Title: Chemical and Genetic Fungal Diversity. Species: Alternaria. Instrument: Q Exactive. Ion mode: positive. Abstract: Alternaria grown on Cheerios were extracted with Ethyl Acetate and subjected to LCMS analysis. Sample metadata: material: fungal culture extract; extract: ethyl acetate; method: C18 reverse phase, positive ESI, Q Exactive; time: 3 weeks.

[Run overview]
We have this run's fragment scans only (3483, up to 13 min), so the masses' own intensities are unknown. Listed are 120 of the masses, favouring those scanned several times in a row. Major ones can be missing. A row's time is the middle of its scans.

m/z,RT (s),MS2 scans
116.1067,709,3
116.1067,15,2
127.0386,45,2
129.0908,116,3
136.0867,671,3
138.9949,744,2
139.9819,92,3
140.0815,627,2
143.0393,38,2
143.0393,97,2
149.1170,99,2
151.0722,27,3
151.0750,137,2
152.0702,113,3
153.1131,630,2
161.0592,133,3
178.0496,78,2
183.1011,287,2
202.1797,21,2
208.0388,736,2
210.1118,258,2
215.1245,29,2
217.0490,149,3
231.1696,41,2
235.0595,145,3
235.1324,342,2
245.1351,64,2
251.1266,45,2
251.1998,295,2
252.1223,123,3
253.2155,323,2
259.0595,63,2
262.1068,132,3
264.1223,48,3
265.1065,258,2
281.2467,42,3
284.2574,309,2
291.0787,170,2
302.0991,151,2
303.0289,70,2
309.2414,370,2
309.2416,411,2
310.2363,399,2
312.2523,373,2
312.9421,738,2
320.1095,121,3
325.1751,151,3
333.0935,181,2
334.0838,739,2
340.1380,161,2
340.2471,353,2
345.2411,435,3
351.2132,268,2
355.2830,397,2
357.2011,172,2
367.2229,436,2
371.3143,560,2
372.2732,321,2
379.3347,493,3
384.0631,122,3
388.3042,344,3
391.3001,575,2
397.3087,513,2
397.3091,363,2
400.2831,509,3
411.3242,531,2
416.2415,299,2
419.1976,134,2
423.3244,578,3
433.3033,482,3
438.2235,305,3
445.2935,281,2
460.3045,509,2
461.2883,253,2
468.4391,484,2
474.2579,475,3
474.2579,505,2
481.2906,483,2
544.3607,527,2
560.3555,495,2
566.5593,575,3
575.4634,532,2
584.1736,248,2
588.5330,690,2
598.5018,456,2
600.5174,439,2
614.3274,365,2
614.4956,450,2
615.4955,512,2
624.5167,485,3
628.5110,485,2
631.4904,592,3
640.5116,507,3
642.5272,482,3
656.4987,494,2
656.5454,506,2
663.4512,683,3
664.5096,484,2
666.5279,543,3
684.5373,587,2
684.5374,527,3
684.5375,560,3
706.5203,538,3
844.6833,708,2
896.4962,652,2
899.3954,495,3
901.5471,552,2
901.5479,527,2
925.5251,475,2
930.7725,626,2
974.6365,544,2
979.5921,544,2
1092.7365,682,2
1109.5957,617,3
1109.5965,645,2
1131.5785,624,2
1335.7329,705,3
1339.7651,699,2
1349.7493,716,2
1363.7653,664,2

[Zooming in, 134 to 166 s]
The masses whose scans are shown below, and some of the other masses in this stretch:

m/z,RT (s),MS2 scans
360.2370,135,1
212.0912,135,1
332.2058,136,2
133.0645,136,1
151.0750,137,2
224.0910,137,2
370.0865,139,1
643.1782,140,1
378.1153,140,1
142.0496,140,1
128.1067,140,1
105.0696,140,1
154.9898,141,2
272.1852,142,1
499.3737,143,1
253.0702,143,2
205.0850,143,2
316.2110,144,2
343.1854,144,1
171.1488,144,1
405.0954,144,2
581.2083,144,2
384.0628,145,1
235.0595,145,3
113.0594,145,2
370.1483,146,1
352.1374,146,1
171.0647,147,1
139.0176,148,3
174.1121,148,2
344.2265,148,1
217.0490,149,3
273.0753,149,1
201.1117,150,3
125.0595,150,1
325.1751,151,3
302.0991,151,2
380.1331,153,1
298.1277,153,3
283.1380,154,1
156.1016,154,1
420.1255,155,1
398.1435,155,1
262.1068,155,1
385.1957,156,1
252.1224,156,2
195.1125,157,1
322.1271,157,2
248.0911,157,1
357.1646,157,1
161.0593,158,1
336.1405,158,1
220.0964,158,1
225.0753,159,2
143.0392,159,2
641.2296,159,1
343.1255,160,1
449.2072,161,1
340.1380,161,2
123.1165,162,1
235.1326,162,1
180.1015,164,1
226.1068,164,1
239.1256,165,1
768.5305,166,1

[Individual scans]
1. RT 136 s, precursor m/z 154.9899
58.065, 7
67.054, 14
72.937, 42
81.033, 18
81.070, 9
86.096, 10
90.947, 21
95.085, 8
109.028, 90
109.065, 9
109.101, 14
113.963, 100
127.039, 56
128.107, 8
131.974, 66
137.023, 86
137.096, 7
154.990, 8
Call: Probably not a sample metabolite as such: iron adduct ion, FeC4H7N2O+. Estimated probability 0.93.

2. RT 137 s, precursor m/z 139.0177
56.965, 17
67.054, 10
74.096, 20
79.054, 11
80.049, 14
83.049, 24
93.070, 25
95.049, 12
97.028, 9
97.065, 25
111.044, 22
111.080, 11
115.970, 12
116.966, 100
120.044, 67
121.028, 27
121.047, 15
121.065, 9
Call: Formula: undetermined. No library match.

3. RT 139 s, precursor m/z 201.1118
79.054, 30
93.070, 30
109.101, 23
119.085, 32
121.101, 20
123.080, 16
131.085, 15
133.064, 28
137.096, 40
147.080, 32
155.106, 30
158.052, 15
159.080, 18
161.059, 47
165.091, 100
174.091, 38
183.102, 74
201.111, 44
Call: Likely formula C10H16O4 ([M+H]+, ion C10H17O4+). Estimated probability 0.89.
Annotated peaks: m/z 201.111 C10H17O4+ precursor; m/z 183.102 C10H15O3+ (loss of H2O); m/z 165.091 C10H13O2+ (loss of 2 H2O); m/z 155.106 C9H15O2+ (loss of CH2O2); m/z 147.080 C10H11O+ (loss of 3 H2O); m/z 137.096 C9H13O+ (loss of CH2O2 + H2O); m/z 133.064 C9H9O+; m/z 123.080 C8H11O+ (loss of C2H6O3); m/z 119.085 C9H11+; m/z 109.101 C8H13+ (loss of C2H4O4); m/z 93.070 C7H9+; m/z 79.054 C6H7+

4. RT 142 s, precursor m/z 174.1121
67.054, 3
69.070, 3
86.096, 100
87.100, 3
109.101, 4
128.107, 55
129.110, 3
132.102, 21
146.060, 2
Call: Tentatively N-acetyl-l-leucine, CC(=O)NC(CC(C)C)C(=O)O or a related isomer (C8H15NO3, [M+H]+). Estimated probability 0.64. Class: Carboxylic acids and derivatives.
Annotated peaks: m/z 132.102 C6H14NO2+ (loss of C2H2O); m/z 128.107 C7H14NO+ (loss of CH2O2); m/z 86.096 C5H12N+ (loss of C3H4O3)

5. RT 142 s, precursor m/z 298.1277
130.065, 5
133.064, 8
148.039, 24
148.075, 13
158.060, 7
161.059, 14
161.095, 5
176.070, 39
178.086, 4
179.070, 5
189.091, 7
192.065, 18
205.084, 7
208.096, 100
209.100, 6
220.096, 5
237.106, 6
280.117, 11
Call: Tentatively Triticone E, CCC=C1C=CC(=O)C(O)C12C(=O)N(OC)C(C)(O)C2O (C14H19NO6, [M+H]+). Estimated probability 0.53.
Candidates for C14H19NO6 [M+H]+, with the chance of each: 53% Triticone E, CCC=C1C=CC(=O)C(O)C12C(=O)N(OC)C(C)(O)C2O; 47% something else
Annotated peaks: m/z 280.117 C14H18NO5+ (loss of H2O); m/z 220.096 C12H14NO3+ (loss of C2H6O3); m/z 208.096 C11H14NO3+ (loss of C3H6O3); m/z 192.065 C10H10NO3+; m/z 189.091 C12H13O2+; m/z 179.070 C10H11O3+; m/z 178.086 C10H12NO2+; m/z 176.070 C10H10NO2+; m/z 161.095 C11H13O+; m/z 161.059 C10H9O2+; m/z 158.060 C10H8NO+; m/z 148.075 C9H10NO+; m/z 148.039 C8H6NO2+; m/z 133.064 C9H9O+; m/z 130.065 C9H8N+

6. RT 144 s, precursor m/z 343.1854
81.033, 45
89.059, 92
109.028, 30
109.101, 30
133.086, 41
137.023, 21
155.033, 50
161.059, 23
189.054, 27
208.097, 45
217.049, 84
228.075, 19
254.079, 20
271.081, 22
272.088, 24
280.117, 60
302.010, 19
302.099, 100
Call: Probably not a sample metabolite as such: calcium adduct ion, CaC10H31N4O6+. Estimated probability 0.53.

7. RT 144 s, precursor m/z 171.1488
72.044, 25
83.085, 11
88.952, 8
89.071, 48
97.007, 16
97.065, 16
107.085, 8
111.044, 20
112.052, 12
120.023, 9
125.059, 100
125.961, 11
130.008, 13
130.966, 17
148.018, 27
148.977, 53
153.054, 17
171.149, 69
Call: Likely formula C9H18N2O ([M+H]+, ion C9H19N2O+). Some main peaks are unassigned, so the spectrum may be mixed.

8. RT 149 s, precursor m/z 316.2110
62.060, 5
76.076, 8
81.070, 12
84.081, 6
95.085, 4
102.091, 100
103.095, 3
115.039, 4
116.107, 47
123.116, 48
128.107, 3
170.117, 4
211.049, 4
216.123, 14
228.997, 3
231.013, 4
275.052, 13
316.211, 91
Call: Tentatively COC(=O)CCC(=O)OCCN1C(C)(C)CC(O)CC1(C)C or a related isomer (C16H29NO5, [M+H]+). Estimated probability 0.52.
Candidates for C16H29NO5 [M+H]+, with the chance of each: 20% COC(=O)CCC(=O)OCCN1C(C)(C)CC(O)CC1(C)C; 6% C=C(CC(=O)OC)OOCCN1C(C)(C)CC(O)CC1(C)C; 5% COC(=O)CCC(=O)OCCN1C(C)(C)CCC(O)C1(C)C; 3% COC(=O)CCC(=O)OC1CC(C)(C)N(CCO)C(C)(C)C1 (in silico); 66% something else
Annotated peaks: m/z 316.211 C16H30NO5+ precursor; m/z 216.123 C10H18NO4+; m/z 123.116 C9H15+; m/z 116.107 C6H14NO+; m/z 115.039 C5H7O3+; m/z 102.091 C5H12NO+; m/z 84.081 C5H10N+; m/z 81.070 C6H9+; m/z 76.076 C3H10NO+; m/z 62.060 C2H8NO+

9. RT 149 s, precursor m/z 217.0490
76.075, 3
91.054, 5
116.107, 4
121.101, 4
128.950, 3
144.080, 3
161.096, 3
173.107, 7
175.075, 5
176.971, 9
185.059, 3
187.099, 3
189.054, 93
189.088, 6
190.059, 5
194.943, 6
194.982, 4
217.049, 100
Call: Best ion formula, uncertain: C12H9O4+. Estimated probability 0.63.
Annotated peaks: m/z 217.049 C12H9O4+ precursor; m/z 189.054 C11H9O3+ (loss of CO)

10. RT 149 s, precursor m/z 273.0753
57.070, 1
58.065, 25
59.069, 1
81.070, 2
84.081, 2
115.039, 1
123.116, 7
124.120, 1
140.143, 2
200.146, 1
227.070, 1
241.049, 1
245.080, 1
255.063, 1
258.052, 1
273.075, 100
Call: Best ion formula, uncertain: C15H13O5+.

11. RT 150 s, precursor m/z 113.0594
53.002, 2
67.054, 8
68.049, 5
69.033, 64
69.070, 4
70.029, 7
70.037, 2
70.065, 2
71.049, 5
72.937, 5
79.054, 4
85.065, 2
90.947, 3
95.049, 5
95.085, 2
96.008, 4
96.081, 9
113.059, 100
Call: Tentatively (Hydroxyethyl)methacrylate, C=C(C)C(=O)OCCO (C6H10O3, [M+H-H2O]+). Estimated probability 0.66.
Candidates for C6H10O3 [M+H-H2O]+, with the chance of each: 66% (Hydroxyethyl)methacrylate, C=C(C)C(=O)OCCO; 34% something else
Annotated peaks: m/z 113.059 C6H9O2+ precursor; m/z 95.049 C6H7O+ (loss of H2O); m/z 71.049 C4H7O+ (loss of C2H2O); m/z 69.070 C5H9+ (loss of CO2); m/z 69.033 C4H5O+ (loss of C2H4O); m/z 67.054 C5H7+ (loss of CH2O2)

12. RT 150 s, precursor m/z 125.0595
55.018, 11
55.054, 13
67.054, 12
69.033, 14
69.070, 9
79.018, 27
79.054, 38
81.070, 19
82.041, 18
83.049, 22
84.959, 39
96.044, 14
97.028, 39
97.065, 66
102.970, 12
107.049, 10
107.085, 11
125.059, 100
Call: Likely formula C7H8O2 ([M+H]+, ion C7H9O2+). Estimated probability 0.76.
Candidates for C7H8O2 [M+H]+, with the chance of each: 6% Gastrodigenin, OCc1ccc(O)cc1; 4% Methylhydroquinone, Cc1cc(O)ccc1O; 4% 3-hydroxybenzyl alcohol, OCc1cccc(O)c1; 86% something else
Annotated peaks: m/z 125.059 C7H9O2+ precursor; m/z 107.049 C7H7O+ (loss of H2O); m/z 97.065 C6H9O+ (loss of CO); m/z 97.028 C5H5O2+ (loss of C2H4); m/z 83.049 C5H7O+ (loss of C2H2O); m/z 81.070 C6H9+ (loss of CO2); m/z 79.054 C6H7+ (loss of CH2O2); m/z 79.018 C5H3O+ (loss of C2H6O); m/z 69.070 C5H9+ (loss of C2O2); m/z 69.033 C4H5O+ (loss of C3H4O); m/z 67.054 C5H7+ (loss of C2H2O2); m/z 55.054 C4H7+ (loss of C3H2O2); m/z 55.018 C3H3O+ (loss of C4H6O)

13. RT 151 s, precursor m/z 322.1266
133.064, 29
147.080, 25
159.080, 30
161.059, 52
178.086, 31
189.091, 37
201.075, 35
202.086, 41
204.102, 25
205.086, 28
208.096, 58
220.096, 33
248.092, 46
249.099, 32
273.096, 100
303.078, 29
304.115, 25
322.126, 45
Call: Best ion formula, uncertain: C16H20NO6+. A better scan would help confirm this. Estimated probability 0.83.
Annotated peaks: m/z 322.126 C16H20NO6+ precursor; m/z 249.099 C13H15NO4+•; m/z 248.092 C13H14NO4+ (loss of C3H6O2); m/z 220.096 C12H14NO3+; m/z 208.096 C11H14NO3+; m/z 205.086 C12H13O3+; m/z 204.102 C12H14NO2+; m/z 202.086 C12H12NO2+; m/z 201.075 C9H13O5+; m/z 189.091 C12H13O2+; m/z 178.086 C10H12NO2+; m/z 161.059 C10H9O2+; m/z 159.080 C11H11O+; m/z 147.080 C10H11O+; m/z 133.064 C9H9O+

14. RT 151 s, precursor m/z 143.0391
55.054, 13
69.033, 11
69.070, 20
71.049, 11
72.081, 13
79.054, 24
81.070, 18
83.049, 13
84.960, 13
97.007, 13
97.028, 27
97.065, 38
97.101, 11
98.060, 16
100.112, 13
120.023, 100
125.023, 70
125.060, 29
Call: Small ions: 98.060 C5H8NO+, 97.065 C6H9O+, 83.049 C5H7O+, 81.070 C6H9+, 79.054 C6H7+, 71.049 C4H7O+, 69.070 C5H9+, 69.033 C4H5O+, 55.054 C4H7+. Formula: undetermined. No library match.

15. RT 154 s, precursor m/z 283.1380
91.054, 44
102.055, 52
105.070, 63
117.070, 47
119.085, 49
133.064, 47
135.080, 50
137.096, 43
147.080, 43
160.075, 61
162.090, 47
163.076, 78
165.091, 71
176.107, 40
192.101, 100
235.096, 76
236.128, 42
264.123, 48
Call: Small ions: 102.055 C4H8NO2+. Formula: undetermined. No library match.

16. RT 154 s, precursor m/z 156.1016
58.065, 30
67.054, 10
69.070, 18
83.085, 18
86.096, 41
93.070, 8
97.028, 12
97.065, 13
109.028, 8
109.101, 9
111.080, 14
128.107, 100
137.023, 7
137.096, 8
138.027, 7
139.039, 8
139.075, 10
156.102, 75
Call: Tentatively Bemegride, CCC1(C)CC(=O)NC(=O)C1 or a related isomer (C8H13NO2, [M+H]+). Estimated probability 0.57.
Candidates for C8H13NO2 [M+H]+, with the chance of each: 36% Bemegride, CCC1(C)CC(=O)NC(=O)C1; 5% 3,3-diethylpyrrolidine-2,5-dione, CCC1(CC)CC(=O)NC1=O; 59% something else
Annotated peaks: m/z 156.102 C8H14NO2+ precursor; m/z 139.075 C8H11O2+ (loss of NH3); m/z 128.107 C7H14NO+ (loss of CO); m/z 111.080 C7H11O+ (loss of CH3NO); m/z 97.065 C6H9O+ (loss of C2H5NO); m/z 97.028 C5H5O2+ (loss of C3H9N); m/z 93.070 C7H9+ (loss of CH5NO2); m/z 86.096 C5H12N+ (loss of C3H2O2); m/z 83.085 C6H11+ (loss of C2H3NO2); m/z 69.070 C5H9+ (loss of C3H5NO2); m/z 67.054 C5H7+ (loss of C3H7NO2); m/z 58.065 C3H8N+ (loss of C5H6O2)

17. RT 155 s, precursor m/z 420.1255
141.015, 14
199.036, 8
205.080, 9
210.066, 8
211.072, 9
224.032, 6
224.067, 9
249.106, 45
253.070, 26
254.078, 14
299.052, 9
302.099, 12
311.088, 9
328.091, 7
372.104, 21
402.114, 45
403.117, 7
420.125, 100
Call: Likely formula C18H23NO9 ([M+Na]+, ion C18H23NNaO9+). This ion alone may not settle the call. Estimated probability 0.90.
Annotated peaks: m/z 420.125 C18H23NNaO9+ precursor; m/z 402.114 C18H21NNaO8+ (loss of H2O); m/z 372.104 C17H19NNaO7+ (loss of CH4O2); m/z 328.091 C16H17NaO6+•; m/z 311.088 C16H16NaO5+; m/z 302.099 C14H17NNaO5+; m/z 299.052 C14H12NaO6+; m/z 254.078 C13H13NNaO3+; m/z 253.070 C12H13O6+; m/z 224.067 C12H11NNaO2+; m/z 211.072 C12H12NaO2+; m/z 210.066 C14H10O2+•; m/z 199.036 C10H8NaO3+; m/z 141.015 C4H6NaO4+

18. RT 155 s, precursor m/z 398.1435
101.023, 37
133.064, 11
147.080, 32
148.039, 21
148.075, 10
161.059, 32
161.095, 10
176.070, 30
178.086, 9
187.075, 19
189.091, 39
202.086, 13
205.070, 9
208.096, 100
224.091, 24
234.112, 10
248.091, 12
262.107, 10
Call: Comes out with scan 17, and the two masses fit one molecule, C18H23NO9, as [M+Na]+ there and [M+H]+ here. The ion is then C18H24NO9+.
Annotated peaks: m/z 262.107 C14H16NO4+; m/z 248.091 C13H14NO4+; m/z 234.112 C13H16NO3+; m/z 224.091 C11H14NO4+; m/z 208.096 C11H14NO3+; m/z 205.070 C8H13O6+; m/z 202.086 C12H12NO2+; m/z 189.091 C12H13O2+; m/z 187.075 C12H11O2+; m/z 178.086 C10H12NO2+; m/z 176.070 C10H10NO2+; m/z 161.095 C11H13O+; m/z 161.059 C10H9O2+; m/z 148.075 C9H10NO+; m/z 148.039 C8H6NO2+; m/z 147.080 C10H11O+; m/z 133.064 C9H9O+; m/z 101.023 C4H5O3+

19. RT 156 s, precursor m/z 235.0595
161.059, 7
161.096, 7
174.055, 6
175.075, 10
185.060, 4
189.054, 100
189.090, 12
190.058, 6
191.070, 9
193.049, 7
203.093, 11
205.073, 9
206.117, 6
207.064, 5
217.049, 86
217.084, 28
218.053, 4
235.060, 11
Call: Likely formula C12H10O5 ([M+H]+, ion C12H11O5+). Estimated probability 0.90.
Candidates for C12H10O5 [M+H]+, with the chance of each: 12% Cc1cc(=O)c2c(CC(=O)O)cc(O)cc2o1; 8% Anhydrobrazilic Acid, COc1ccc2c(=O)c(CC(=O)O)coc2c1; 4% 6-acetyl-5,7-dihydroxy-2-methylchromen-4-one, CC(=O)c1c(O)cc2oc(C)cc(=O)c2c1O; 76% something else
Annotated peaks: m/z 235.060 C12H11O5+ precursor; m/z 217.049 C12H9O4+ (loss of H2O); m/z 207.064 C11H11O4+ (loss of CO); m/z 193.049 C10H9O4+ (loss of C2H2O); m/z 191.070 C11H11O3+ (loss of CO2); m/z 189.054 C11H9O3+ (loss of CH2O2); m/z 161.059 C10H9O2+ (loss of C2H2O3)

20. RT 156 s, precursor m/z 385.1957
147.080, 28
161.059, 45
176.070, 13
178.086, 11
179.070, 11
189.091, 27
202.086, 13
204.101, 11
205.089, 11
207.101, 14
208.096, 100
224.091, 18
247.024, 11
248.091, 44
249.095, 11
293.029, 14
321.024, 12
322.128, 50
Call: Probably not a sample metabolite as such: calcium adduct ion, CaC12H33N4O7+. Estimated probability 0.60.

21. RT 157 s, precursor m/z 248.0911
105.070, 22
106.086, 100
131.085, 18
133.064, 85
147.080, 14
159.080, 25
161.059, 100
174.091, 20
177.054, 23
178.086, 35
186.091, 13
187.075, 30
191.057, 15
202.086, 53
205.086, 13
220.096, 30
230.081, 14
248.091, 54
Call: The ion is C13H14NO4+. Estimated probability 0.98.
Annotated peaks: m/z 248.091 C13H14NO4+ precursor; m/z 230.081 C13H12NO3+ (loss of H2O); m/z 220.096 C12H14NO3+ (loss of CO); m/z 205.086 C12H13O3+ (loss of HNCO); m/z 202.086 C12H12NO2+ (loss of CH2O2); m/z 191.057 C10H9NO3+•; m/z 187.075 C12H11O2+ (loss of CH3NO2); m/z 186.091 C12H12NO+ (loss of CH2O3); m/z 178.086 C10H12NO2+ (loss of C3H2O2); m/z 177.054 C10H9O3+ (loss of C3H5NO); m/z 174.091 C11H12NO+ (loss of C2H2O3); m/z 161.059 C10H9O2+ (loss of C3H5NO2); m/z 159.080 C11H11O+ (loss of C2H3NO3); m/z 147.080 C10H11O+; m/z 133.064 C9H9O+; m/z 131.085 C10H11+; m/z 105.070 C8H9+

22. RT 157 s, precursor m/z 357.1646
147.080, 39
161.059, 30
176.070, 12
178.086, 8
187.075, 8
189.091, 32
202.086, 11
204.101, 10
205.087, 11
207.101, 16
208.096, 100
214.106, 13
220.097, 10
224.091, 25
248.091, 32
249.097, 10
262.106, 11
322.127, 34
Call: Probably not a sample metabolite as such: calcium adduct ion, CaC10H29N4O7+. Estimated probability 0.52.

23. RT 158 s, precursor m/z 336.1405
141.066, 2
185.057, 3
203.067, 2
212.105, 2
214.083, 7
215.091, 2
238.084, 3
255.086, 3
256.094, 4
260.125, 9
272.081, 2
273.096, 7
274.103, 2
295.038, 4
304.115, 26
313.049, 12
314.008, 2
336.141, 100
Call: Best ion formula, uncertain: C15H23NNaO6+. Estimated probability 0.85.
Annotated peaks: m/z 336.141 C15H23NNaO6+ precursor; m/z 304.115 C14H19NNaO5+ (loss of CH4O); m/z 260.125 C13H19NNaO3+ (loss of C2H4O3); m/z 255.086 C12H15O6+ (loss of C3H8NNa); m/z 215.091 C10H15O5+; m/z 214.083 C11H13NNaO2+; m/z 212.105 C12H15NNaO+; m/z 203.067 C10H12NaO3+; m/z 185.057 C10H10NaO2+

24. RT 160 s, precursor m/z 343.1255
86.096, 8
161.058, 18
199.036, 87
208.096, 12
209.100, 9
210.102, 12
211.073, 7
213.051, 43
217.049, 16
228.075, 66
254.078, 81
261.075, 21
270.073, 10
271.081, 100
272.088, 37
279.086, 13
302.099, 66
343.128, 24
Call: The ion is C16H20N2NaO5+. This ion alone may not settle the call. Estimated probability 0.92.
Annotated peaks: m/z 343.128 C16H20N2NaO5+ precursor; m/z 302.099 C14H17NNaO5+ (loss of C2H3N); m/z 272.088 C13H15NNaO4+ (loss of C3H5NO); m/z 271.081 C13H14NNaO4+•; m/z 270.073 C13H13NNaO4+ (loss of C3H7NO); m/z 261.075 C14H13O5+ (loss of C2H7N2Na); m/z 254.078 C13H13NNaO3+ (loss of C3H7NO2); m/z 228.075 C12H13NaO3+•; m/z 217.049 C12H9O4+; m/z 213.051 C11H10NaO3+; m/z 211.073 C12H12NaO2+; m/z 208.096 C11H14NO3+; m/z 199.036 C10H8NaO3+; m/z 161.058 C8H10NaO2+; m/z 86.096 C5H12N+

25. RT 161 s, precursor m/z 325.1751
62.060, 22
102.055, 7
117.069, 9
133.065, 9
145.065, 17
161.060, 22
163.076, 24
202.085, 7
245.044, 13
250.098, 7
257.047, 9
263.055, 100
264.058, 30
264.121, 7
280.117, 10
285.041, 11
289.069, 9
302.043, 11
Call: Best ion formula, uncertain: C16H25N2O5+. A better scan would help confirm this. Some main peaks are unassigned, so the spectrum may be mixed.

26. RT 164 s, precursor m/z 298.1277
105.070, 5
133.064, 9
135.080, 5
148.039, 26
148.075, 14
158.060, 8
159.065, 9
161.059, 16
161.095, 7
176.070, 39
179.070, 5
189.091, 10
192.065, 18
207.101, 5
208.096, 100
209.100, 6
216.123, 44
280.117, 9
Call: Tentatively Triticone E, CCC=C1C=CC(=O)C(O)C12C(=O)N(OC)C(C)(O)C2O (C14H19NO6, [M+H]+). Estimated probability 0.52.
Candidates for C14H19NO6 [M+H]+, with the chance of each: 52% Triticone E, CCC=C1C=CC(=O)C(O)C12C(=O)N(OC)C(C)(O)C2O; 48% something else
Annotated peaks: m/z 280.117 C14H18NO5+ (loss of H2O); m/z 216.123 C10H18NO4+ (loss of C4H2O2); m/z 208.096 C11H14NO3+ (loss of C3H6O3); m/z 207.101 C12H15O3+ (loss of C2H5NO3); m/z 192.065 C10H10NO3+; m/z 189.091 C12H13O2+; m/z 179.070 C10H11O3+; m/z 176.070 C10H10NO2+; m/z 161.095 C11H13O+; m/z 161.059 C10H9O2+; m/z 159.065 C7H11O4+; m/z 158.060 C10H8NO+; m/z 148.075 C9H10NO+; m/z 148.039 C8H6NO2+; m/z 135.080 C9H11O+; m/z 133.064 C9H9O+; m/z 105.070 C8H9+

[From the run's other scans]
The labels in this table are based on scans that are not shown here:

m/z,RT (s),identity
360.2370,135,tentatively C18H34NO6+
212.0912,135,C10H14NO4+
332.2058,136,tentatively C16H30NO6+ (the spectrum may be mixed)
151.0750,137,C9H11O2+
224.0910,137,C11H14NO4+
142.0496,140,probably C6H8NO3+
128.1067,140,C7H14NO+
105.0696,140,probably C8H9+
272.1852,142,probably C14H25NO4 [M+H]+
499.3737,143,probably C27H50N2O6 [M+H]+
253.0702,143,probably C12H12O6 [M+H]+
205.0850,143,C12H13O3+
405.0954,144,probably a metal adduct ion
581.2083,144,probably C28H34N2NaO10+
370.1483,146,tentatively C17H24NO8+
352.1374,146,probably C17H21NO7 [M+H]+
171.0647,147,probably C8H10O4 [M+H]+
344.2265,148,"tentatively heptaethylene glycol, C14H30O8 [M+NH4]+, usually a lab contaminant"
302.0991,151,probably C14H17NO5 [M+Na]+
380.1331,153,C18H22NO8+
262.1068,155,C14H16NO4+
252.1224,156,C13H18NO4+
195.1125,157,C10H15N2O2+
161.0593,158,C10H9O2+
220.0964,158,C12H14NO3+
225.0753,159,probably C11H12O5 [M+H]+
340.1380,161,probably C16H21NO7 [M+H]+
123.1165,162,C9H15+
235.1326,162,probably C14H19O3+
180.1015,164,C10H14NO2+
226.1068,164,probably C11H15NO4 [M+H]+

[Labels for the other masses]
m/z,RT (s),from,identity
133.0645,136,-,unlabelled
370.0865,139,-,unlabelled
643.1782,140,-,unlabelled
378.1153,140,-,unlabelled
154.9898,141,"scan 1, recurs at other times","probably an iron adduct ion (perhaps background, or a peak's tail)"
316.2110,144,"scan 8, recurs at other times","tentatively COC(=O)CCC(=O)OCCN1C(C)(C)CC(O)CC1(C)C or an isomer, C16H29NO5 [M+H]+, usually a lab contaminant (perhaps background, or a peak's tail)"
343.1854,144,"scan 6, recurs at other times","probably a calcium adduct ion (perhaps background, or a peak's tail)"
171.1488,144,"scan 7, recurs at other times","probably C9H18N2O [M+H]+ (the spectrum may be mixed) (perhaps background, or a peak's tail)"
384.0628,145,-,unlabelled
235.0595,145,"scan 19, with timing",probably [M+H-H2O]+ of the molecule that gives 253.0702 (C12H12O6)
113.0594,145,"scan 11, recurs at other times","tentatively (Hydroxyethyl)methacrylate, C6H10O3 [M+H-H2O]+, usually a lab contaminant (perhaps background, or a peak's tail)"
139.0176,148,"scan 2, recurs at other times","unlabelled (perhaps background, or a peak's tail)"
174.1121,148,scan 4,"tentatively N-acetyl-l-leucine or an isomer, C8H15NO3 [M+H]+"
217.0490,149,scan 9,tentatively C12H9O4+
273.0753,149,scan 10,tentatively C15H13O5+
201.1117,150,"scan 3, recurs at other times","probably C10H16O4 [M+H]+ (perhaps background, or a peak's tail)"
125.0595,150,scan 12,probably C7H8O2 [M+H]+
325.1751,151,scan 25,tentatively C16H25N2O5+ (the spectrum may be mixed)
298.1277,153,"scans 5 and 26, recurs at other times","tentatively Triticone E, C14H19NO6 [M+H]+ (perhaps background, or a peak's tail)"
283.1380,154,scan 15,unlabelled
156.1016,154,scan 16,"tentatively Bemegride or an isomer, C8H13NO2 [M+H]+"
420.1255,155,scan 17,probably C18H23NO9 [M+Na]+
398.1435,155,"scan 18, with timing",probably [M+H]+ of the molecule that gives 420.1255 (C18H23NO9)
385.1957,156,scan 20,probably a calcium adduct ion
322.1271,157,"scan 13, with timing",probably [M+H-H2O]+ of the molecule that gives 340.1380 (C16H21NO7)
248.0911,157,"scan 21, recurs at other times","C13H14NO4+ (perhaps background, or a peak's tail)"
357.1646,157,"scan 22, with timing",probably [M+NH4]+ of the molecule that gives 340.1380 (C16H21NO7)
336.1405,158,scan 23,tentatively C15H23NNaO6+
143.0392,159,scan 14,unlabelled
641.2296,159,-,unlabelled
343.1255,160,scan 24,probably C16H20N2NaO5+
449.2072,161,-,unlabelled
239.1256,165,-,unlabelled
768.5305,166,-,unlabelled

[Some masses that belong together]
- At 143 s, 2 masses probably come from one molecule, C12H12O6: 253.0702 [M+H]+ and 235.0595 [M+H-H2O]+.
- At 155 s, 2 masses probably come from one molecule, C18H23NO9: 420.1255 [M+Na]+ and 398.1435 [M+H]+.
- At 161 s, 3 masses probably come from one molecule, C16H21NO7: 340.1380 [M+H]+, 357.1646 [M+NH4]+ and 322.1271 [M+H-H2O]+.